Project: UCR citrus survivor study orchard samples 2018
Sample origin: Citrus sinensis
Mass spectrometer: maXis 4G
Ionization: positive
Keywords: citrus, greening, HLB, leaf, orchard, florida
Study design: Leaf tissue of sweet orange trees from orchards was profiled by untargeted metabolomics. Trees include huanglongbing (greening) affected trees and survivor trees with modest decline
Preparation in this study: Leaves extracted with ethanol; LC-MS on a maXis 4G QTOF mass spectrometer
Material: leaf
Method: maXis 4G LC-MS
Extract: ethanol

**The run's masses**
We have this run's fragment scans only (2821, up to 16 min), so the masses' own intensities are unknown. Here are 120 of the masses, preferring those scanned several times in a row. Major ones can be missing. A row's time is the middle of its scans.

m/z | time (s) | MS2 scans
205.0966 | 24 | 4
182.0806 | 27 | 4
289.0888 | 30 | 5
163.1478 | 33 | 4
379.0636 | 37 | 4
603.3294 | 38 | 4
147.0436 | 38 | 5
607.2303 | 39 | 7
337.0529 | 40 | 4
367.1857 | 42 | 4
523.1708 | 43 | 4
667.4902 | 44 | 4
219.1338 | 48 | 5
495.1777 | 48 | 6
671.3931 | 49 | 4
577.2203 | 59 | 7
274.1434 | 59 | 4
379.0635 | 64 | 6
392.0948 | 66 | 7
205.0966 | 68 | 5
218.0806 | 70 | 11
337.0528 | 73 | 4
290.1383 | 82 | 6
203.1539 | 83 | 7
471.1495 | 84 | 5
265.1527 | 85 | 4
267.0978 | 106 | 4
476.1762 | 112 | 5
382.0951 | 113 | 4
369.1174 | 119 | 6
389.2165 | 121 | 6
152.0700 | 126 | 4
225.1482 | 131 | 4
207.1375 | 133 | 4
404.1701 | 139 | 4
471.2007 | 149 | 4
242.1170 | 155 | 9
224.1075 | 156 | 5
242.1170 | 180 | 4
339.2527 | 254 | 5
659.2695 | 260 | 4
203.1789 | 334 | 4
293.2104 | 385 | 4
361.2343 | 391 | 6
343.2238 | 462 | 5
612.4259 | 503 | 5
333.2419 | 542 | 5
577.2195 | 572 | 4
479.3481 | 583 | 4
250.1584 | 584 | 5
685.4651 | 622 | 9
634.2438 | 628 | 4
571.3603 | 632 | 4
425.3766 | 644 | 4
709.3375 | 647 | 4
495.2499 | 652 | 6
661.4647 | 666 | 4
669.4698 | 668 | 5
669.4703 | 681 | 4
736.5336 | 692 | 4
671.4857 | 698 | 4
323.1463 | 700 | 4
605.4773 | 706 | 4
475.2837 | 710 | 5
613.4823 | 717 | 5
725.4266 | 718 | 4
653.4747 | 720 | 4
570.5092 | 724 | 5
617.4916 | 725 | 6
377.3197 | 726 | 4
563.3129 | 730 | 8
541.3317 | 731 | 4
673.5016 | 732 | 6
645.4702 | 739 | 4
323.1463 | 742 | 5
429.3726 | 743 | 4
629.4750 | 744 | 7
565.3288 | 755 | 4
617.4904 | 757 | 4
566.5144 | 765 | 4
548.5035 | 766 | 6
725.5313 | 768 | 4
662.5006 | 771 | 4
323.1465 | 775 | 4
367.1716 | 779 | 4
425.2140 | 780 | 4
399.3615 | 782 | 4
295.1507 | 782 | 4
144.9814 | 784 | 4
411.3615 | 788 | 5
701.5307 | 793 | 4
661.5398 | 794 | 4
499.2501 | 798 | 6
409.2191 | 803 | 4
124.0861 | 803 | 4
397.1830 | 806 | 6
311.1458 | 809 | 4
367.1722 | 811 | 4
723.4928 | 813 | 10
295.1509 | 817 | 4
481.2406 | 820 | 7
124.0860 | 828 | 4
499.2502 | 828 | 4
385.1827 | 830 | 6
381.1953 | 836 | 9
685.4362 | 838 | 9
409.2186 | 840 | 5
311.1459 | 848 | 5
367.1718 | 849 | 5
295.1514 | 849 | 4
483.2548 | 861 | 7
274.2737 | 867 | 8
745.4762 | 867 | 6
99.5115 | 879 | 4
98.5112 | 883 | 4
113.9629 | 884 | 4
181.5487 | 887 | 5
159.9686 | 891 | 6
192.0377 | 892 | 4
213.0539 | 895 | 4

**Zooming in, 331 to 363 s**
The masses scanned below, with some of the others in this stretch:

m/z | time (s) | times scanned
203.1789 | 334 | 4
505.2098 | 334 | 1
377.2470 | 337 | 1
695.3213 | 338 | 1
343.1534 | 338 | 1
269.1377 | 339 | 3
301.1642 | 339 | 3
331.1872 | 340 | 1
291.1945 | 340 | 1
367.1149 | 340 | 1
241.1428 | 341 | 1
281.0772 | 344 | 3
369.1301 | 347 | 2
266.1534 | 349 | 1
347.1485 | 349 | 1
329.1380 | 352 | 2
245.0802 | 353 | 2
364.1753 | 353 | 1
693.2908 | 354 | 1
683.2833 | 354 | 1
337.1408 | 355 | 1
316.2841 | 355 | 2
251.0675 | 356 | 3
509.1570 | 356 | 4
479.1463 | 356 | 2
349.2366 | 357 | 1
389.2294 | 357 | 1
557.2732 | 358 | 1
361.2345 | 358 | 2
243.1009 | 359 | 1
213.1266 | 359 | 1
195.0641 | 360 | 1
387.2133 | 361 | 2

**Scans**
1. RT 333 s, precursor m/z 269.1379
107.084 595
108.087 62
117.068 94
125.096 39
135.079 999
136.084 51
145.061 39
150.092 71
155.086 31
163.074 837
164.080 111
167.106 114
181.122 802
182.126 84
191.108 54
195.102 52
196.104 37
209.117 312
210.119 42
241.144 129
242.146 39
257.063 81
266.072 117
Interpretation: The ion is C14H21O5+. Estimated probability 1.00.
Peak assignments:
  107.084 C8H11+ loss of C6H10O5
  135.079 C9H11O+ loss of C5H10O4
  163.074 C10H11O2+ loss of C4H10O3
  167.106 C10H15O2+ loss of C4H6O3
  181.122 C11H17O2+ loss of C3H4O3

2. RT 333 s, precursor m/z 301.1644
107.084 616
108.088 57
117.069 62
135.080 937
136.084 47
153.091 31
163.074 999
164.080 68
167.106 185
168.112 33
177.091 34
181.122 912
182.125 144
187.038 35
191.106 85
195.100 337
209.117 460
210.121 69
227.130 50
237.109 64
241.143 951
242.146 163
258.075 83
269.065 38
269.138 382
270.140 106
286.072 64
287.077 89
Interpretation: C15H25O6+; most likely C15H24O6 as [M+H]+. No structure assigned. Estimated probability 0.97.
Peak assignments:
  107.084 C8H11+ loss of C7H14O6
  117.069 C9H9+
  135.080 C9H11O+ loss of C6H14O5
  163.074 C10H11O2+
  167.106 C10H15O2+ loss of C5H10O4
  181.122 C11H17O2+ loss of C4H8O4
  191.106 C12H15O2+
  195.100 C11H15O3+ loss of C4H10O3
  241.143 C13H21O4+ loss of C2H4O2
  269.138 C14H21O5+ loss of CH4O

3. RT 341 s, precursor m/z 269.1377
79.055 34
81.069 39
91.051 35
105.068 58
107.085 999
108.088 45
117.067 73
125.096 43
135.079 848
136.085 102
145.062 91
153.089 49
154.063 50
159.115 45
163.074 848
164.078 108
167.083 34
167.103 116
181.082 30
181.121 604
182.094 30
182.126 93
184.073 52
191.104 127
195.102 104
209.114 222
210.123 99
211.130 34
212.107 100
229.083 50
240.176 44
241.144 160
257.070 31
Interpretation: Best ion formula, uncertain: C14H21O5+. This scan alone may not settle the call. Estimated probability 0.86.
Peak assignments:
  107.085 C8H11+ loss of C6H10O5
  125.096 C8H13O+ loss of C6H8O4
  135.079 C9H11O+ loss of C5H10O4
  163.074 C10H11O2+ loss of C4H10O3
  181.121 C11H17O2+ loss of C3H4O3

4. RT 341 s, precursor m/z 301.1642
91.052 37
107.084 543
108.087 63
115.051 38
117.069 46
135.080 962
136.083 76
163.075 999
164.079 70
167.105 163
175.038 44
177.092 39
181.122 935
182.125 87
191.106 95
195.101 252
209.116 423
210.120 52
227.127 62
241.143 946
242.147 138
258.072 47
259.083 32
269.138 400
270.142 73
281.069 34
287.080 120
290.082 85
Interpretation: C15H25O6+; most likely C15H24O6 as [M+H]+. No structure assigned. Estimated probability 0.97.
Peak assignments:
  107.084 C8H11+ loss of C7H14O6
  117.069 C9H9+
  135.080 C9H11O+ loss of C6H14O5
  163.075 C10H11O2+
  167.105 C10H15O2+ loss of C5H10O4
  181.122 C11H17O2+ loss of C4H8O4
  191.106 C12H15O2+
  195.101 C11H15O3+ loss of C4H10O3
  209.116 C12H17O3+ loss of C3H8O3
  227.127 C12H19O4+ loss of C3H6O2
  241.143 C13H21O4+ loss of C2H4O2
  269.138 C14H21O5+ loss of CH4O

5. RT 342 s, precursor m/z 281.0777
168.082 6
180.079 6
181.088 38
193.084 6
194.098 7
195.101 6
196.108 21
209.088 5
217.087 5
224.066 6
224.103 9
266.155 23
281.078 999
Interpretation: Best ion formula, uncertain: C15H14NaO4+. This scan alone may not settle the call.

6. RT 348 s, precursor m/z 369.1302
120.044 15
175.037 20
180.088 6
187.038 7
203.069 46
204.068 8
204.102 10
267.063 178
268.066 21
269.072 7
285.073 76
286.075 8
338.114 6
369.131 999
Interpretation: C19H22NaO6+; most likely C19H22O6 as [M+Na]+. No structure assigned. Estimated probability 0.99. Class: Coumarins and derivatives.
Peak assignments:
  175.037 C8H8NaO3+ loss of C11H14O3
  203.069 C12H11O3+ loss of C7H11NaO3
  285.073 C14H14NaO5+ loss of C5H8O
  369.131 precursor
Ranked candidates for C19H22O6 [M+Na]+:
  8% CCC(C)C(=O)OC1c2c(ccc3ccc(=O)oc23)OC(C)(C)C1O
  4% CC(C)CC(=O)OC1c2c(ccc3ccc(=O)oc23)OC(C)(C)C1O
  4% CCC(C)C(=O)OC1C(O)c2c(ccc3ccc(=O)oc23)OC1(C)C
  84% not listed

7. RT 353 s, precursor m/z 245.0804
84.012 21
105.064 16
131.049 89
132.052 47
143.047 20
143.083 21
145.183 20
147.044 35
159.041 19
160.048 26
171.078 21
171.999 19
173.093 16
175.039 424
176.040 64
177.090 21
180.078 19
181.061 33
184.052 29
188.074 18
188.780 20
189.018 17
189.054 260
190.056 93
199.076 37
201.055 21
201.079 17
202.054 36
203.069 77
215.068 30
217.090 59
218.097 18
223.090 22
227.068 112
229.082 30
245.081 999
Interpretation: Losses from the precursor: C2H2O to 203.069. Tentative formulas, best first: C14H13O4+, score 0.92. Top candidate: [M+H]+ of C14H12O4. Under C14H13O4+: fragments: 203.069 C12H11O3+, 189.054 C11H9O3+, 175.039 C10H7O3+, 147.044 C9H7O2+, 131.049 C9H7O+. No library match.

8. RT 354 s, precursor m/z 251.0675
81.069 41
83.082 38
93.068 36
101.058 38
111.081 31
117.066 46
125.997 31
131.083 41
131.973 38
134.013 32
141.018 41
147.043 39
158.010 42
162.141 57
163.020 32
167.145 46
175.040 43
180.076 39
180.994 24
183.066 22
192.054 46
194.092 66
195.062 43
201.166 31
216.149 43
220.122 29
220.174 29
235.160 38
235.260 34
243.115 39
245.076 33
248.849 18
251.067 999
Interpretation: The ion is C14H12NaO3+. This ion alone may not settle the call.

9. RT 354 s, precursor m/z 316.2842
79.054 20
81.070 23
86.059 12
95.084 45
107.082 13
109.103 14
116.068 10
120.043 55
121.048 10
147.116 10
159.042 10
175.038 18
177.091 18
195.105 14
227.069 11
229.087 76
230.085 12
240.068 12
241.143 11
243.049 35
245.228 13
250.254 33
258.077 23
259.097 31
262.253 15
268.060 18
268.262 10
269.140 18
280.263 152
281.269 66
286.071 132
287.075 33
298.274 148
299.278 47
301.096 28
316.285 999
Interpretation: C18H38NO3+; most likely C18H37NO3 as [M+H]+. No structure assigned.

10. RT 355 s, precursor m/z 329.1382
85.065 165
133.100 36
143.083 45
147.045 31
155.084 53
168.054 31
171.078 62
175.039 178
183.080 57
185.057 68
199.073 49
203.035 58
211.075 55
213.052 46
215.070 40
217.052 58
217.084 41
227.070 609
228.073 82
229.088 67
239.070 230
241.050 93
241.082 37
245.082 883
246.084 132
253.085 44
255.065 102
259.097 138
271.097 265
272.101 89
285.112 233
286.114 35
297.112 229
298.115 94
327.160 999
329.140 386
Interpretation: Best ion formula, uncertain: C19H21O5+. This scan alone may not settle the call.

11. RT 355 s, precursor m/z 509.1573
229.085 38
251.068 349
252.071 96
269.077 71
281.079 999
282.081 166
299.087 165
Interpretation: Best ion formula, uncertain: C29H26NaO7+. This scan alone may not settle the call. Estimated probability 0.71.
Peak assignments:
  251.068 C16H11O3+
  269.077 C14H14NaO4+
  281.079 C17H13O4+
  299.087 C15H16NaO5+

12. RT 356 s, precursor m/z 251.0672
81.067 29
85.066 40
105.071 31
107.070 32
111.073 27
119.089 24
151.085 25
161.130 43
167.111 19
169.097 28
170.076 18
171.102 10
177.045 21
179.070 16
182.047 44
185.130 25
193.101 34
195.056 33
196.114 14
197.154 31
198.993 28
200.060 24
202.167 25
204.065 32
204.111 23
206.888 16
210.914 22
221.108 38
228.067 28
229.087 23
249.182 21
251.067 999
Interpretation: Best ion formula, uncertain: C14H12NaO3+. Possibly formed in the source.

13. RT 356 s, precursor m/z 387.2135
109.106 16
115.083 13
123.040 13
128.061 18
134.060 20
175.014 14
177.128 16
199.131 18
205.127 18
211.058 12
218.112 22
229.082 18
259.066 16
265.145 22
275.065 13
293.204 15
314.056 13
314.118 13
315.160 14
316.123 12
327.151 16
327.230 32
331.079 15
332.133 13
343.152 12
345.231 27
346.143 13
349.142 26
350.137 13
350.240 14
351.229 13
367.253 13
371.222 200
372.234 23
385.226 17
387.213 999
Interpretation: Best ion formula, uncertain: C21H32NaO5+.

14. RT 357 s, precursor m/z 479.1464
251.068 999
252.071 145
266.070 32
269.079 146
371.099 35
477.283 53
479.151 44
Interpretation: The ion is C28H24NaO6+. Estimated probability 0.99. Class: Coumarins and derivatives.
Peak assignments:
  251.068 C14H12NaO3+
  269.079 C16H13O4+

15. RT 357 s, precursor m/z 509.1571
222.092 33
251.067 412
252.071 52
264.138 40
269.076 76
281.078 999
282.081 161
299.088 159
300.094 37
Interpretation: C29H26NaO7+; most likely C29H26O7 as [M+Na]+. No structure assigned. This scan alone may not settle the call. Estimated probability 0.80.
Peak assignments:
  251.067 C14H12NaO3+
  281.078 C15H14NaO4+
  299.088 C15H16NaO5+

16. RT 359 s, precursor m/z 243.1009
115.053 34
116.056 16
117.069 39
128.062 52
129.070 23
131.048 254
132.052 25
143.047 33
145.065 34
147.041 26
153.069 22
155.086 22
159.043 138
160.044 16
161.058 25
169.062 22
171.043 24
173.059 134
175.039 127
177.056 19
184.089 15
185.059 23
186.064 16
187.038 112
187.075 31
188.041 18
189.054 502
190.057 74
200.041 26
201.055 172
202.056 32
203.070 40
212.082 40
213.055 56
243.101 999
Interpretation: The ion is C15H15O3+. Estimated probability 1.00. Class: Coumarins and derivatives.
Peak assignments:
  115.053 C9H7+ loss of C6H8O3
  117.069 C9H9+ loss of C6H6O3
  128.062 C10H8+•
  129.070 C10H9+ loss of C5H6O3
  131.048 C9H7O+ loss of C6H8O2
  153.069 C12H9+ loss of C3H6O3
  155.086 C12H11+ loss of C3H4O3
  159.043 C10H7O2+ loss of C5H8O
  161.058 C10H9O2+ loss of C5H6O
  171.043 C11H7O2+ loss of C4H8O
  173.059 C11H9O2+ loss of C4H6O
  175.039 C10H7O3+ loss of C5H8
  185.059 C12H9O2+ loss of C3H6O
  187.038 C11H7O3+ loss of C4H8
  187.075 C12H11O2+ loss of C3H4O
  189.054 C11H9O3+ loss of C4H6
  203.070 C12H11O3+ loss of C3H4
  243.101 precursor

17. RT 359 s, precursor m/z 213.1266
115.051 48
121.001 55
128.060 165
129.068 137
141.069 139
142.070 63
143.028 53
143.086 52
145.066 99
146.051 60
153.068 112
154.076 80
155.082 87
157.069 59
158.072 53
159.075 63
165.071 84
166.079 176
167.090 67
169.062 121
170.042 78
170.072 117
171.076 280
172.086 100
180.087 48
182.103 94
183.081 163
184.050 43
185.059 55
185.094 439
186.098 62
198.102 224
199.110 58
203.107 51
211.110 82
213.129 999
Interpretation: Losses from the precursor: C2H4 to 185.094. Small ions: 141.069 C11H9+. No confident formula. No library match.

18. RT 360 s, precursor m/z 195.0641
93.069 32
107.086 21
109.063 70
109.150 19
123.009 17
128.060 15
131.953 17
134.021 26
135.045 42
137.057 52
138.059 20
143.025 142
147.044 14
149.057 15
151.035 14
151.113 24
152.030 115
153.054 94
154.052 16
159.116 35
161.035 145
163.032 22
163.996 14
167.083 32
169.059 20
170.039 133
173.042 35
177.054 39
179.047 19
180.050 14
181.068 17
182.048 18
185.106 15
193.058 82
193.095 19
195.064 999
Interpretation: The ion is C10H11O4+. This scan alone may not settle the call.

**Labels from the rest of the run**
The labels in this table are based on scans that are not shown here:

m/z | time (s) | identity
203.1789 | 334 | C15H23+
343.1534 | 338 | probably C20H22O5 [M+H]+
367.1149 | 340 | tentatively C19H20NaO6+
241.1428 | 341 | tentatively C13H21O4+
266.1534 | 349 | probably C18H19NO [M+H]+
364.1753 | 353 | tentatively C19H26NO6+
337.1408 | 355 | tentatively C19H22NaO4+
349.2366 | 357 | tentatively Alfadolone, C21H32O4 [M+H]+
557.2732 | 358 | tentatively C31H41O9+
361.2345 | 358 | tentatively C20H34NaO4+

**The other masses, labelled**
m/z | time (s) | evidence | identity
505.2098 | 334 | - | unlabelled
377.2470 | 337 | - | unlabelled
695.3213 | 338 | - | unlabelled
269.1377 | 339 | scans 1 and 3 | C14H21O5+
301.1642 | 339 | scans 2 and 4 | probably C15H24O6 [M+H]+
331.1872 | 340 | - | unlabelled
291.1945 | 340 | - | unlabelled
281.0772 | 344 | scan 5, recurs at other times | tentatively C15H14NaO4+ (perhaps background, or a peak's tail)
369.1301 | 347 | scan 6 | probably C19H22O6 [M+Na]+
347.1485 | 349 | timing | probably [M+H]+ of the molecule that gives 369.1301 (C19H22O6)
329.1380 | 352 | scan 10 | tentatively C19H21O5+
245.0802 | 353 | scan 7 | unlabelled
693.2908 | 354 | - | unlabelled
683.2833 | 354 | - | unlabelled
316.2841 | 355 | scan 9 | probably C18H37NO3 [M+H]+
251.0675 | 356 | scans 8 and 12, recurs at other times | probably C14H12NaO3+ (perhaps background, or a peak's tail)
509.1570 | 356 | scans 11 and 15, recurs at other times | probably C29H26O7 [M+Na]+ (perhaps background, or a peak's tail)
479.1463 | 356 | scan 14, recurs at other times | C28H24NaO6+ (perhaps background, or a peak's tail)
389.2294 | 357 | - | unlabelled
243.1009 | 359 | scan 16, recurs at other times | C15H15O3+ (perhaps background, or a peak's tail)
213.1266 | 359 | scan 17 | unlabelled
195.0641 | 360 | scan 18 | probably C10H11O4+
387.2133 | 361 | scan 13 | tentatively C21H32NaO5+

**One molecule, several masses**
- At 347 s, 2 masses probably come from one molecule, C19H22O6: 369.1301 [M+Na]+ and 347.1485 [M+H]+.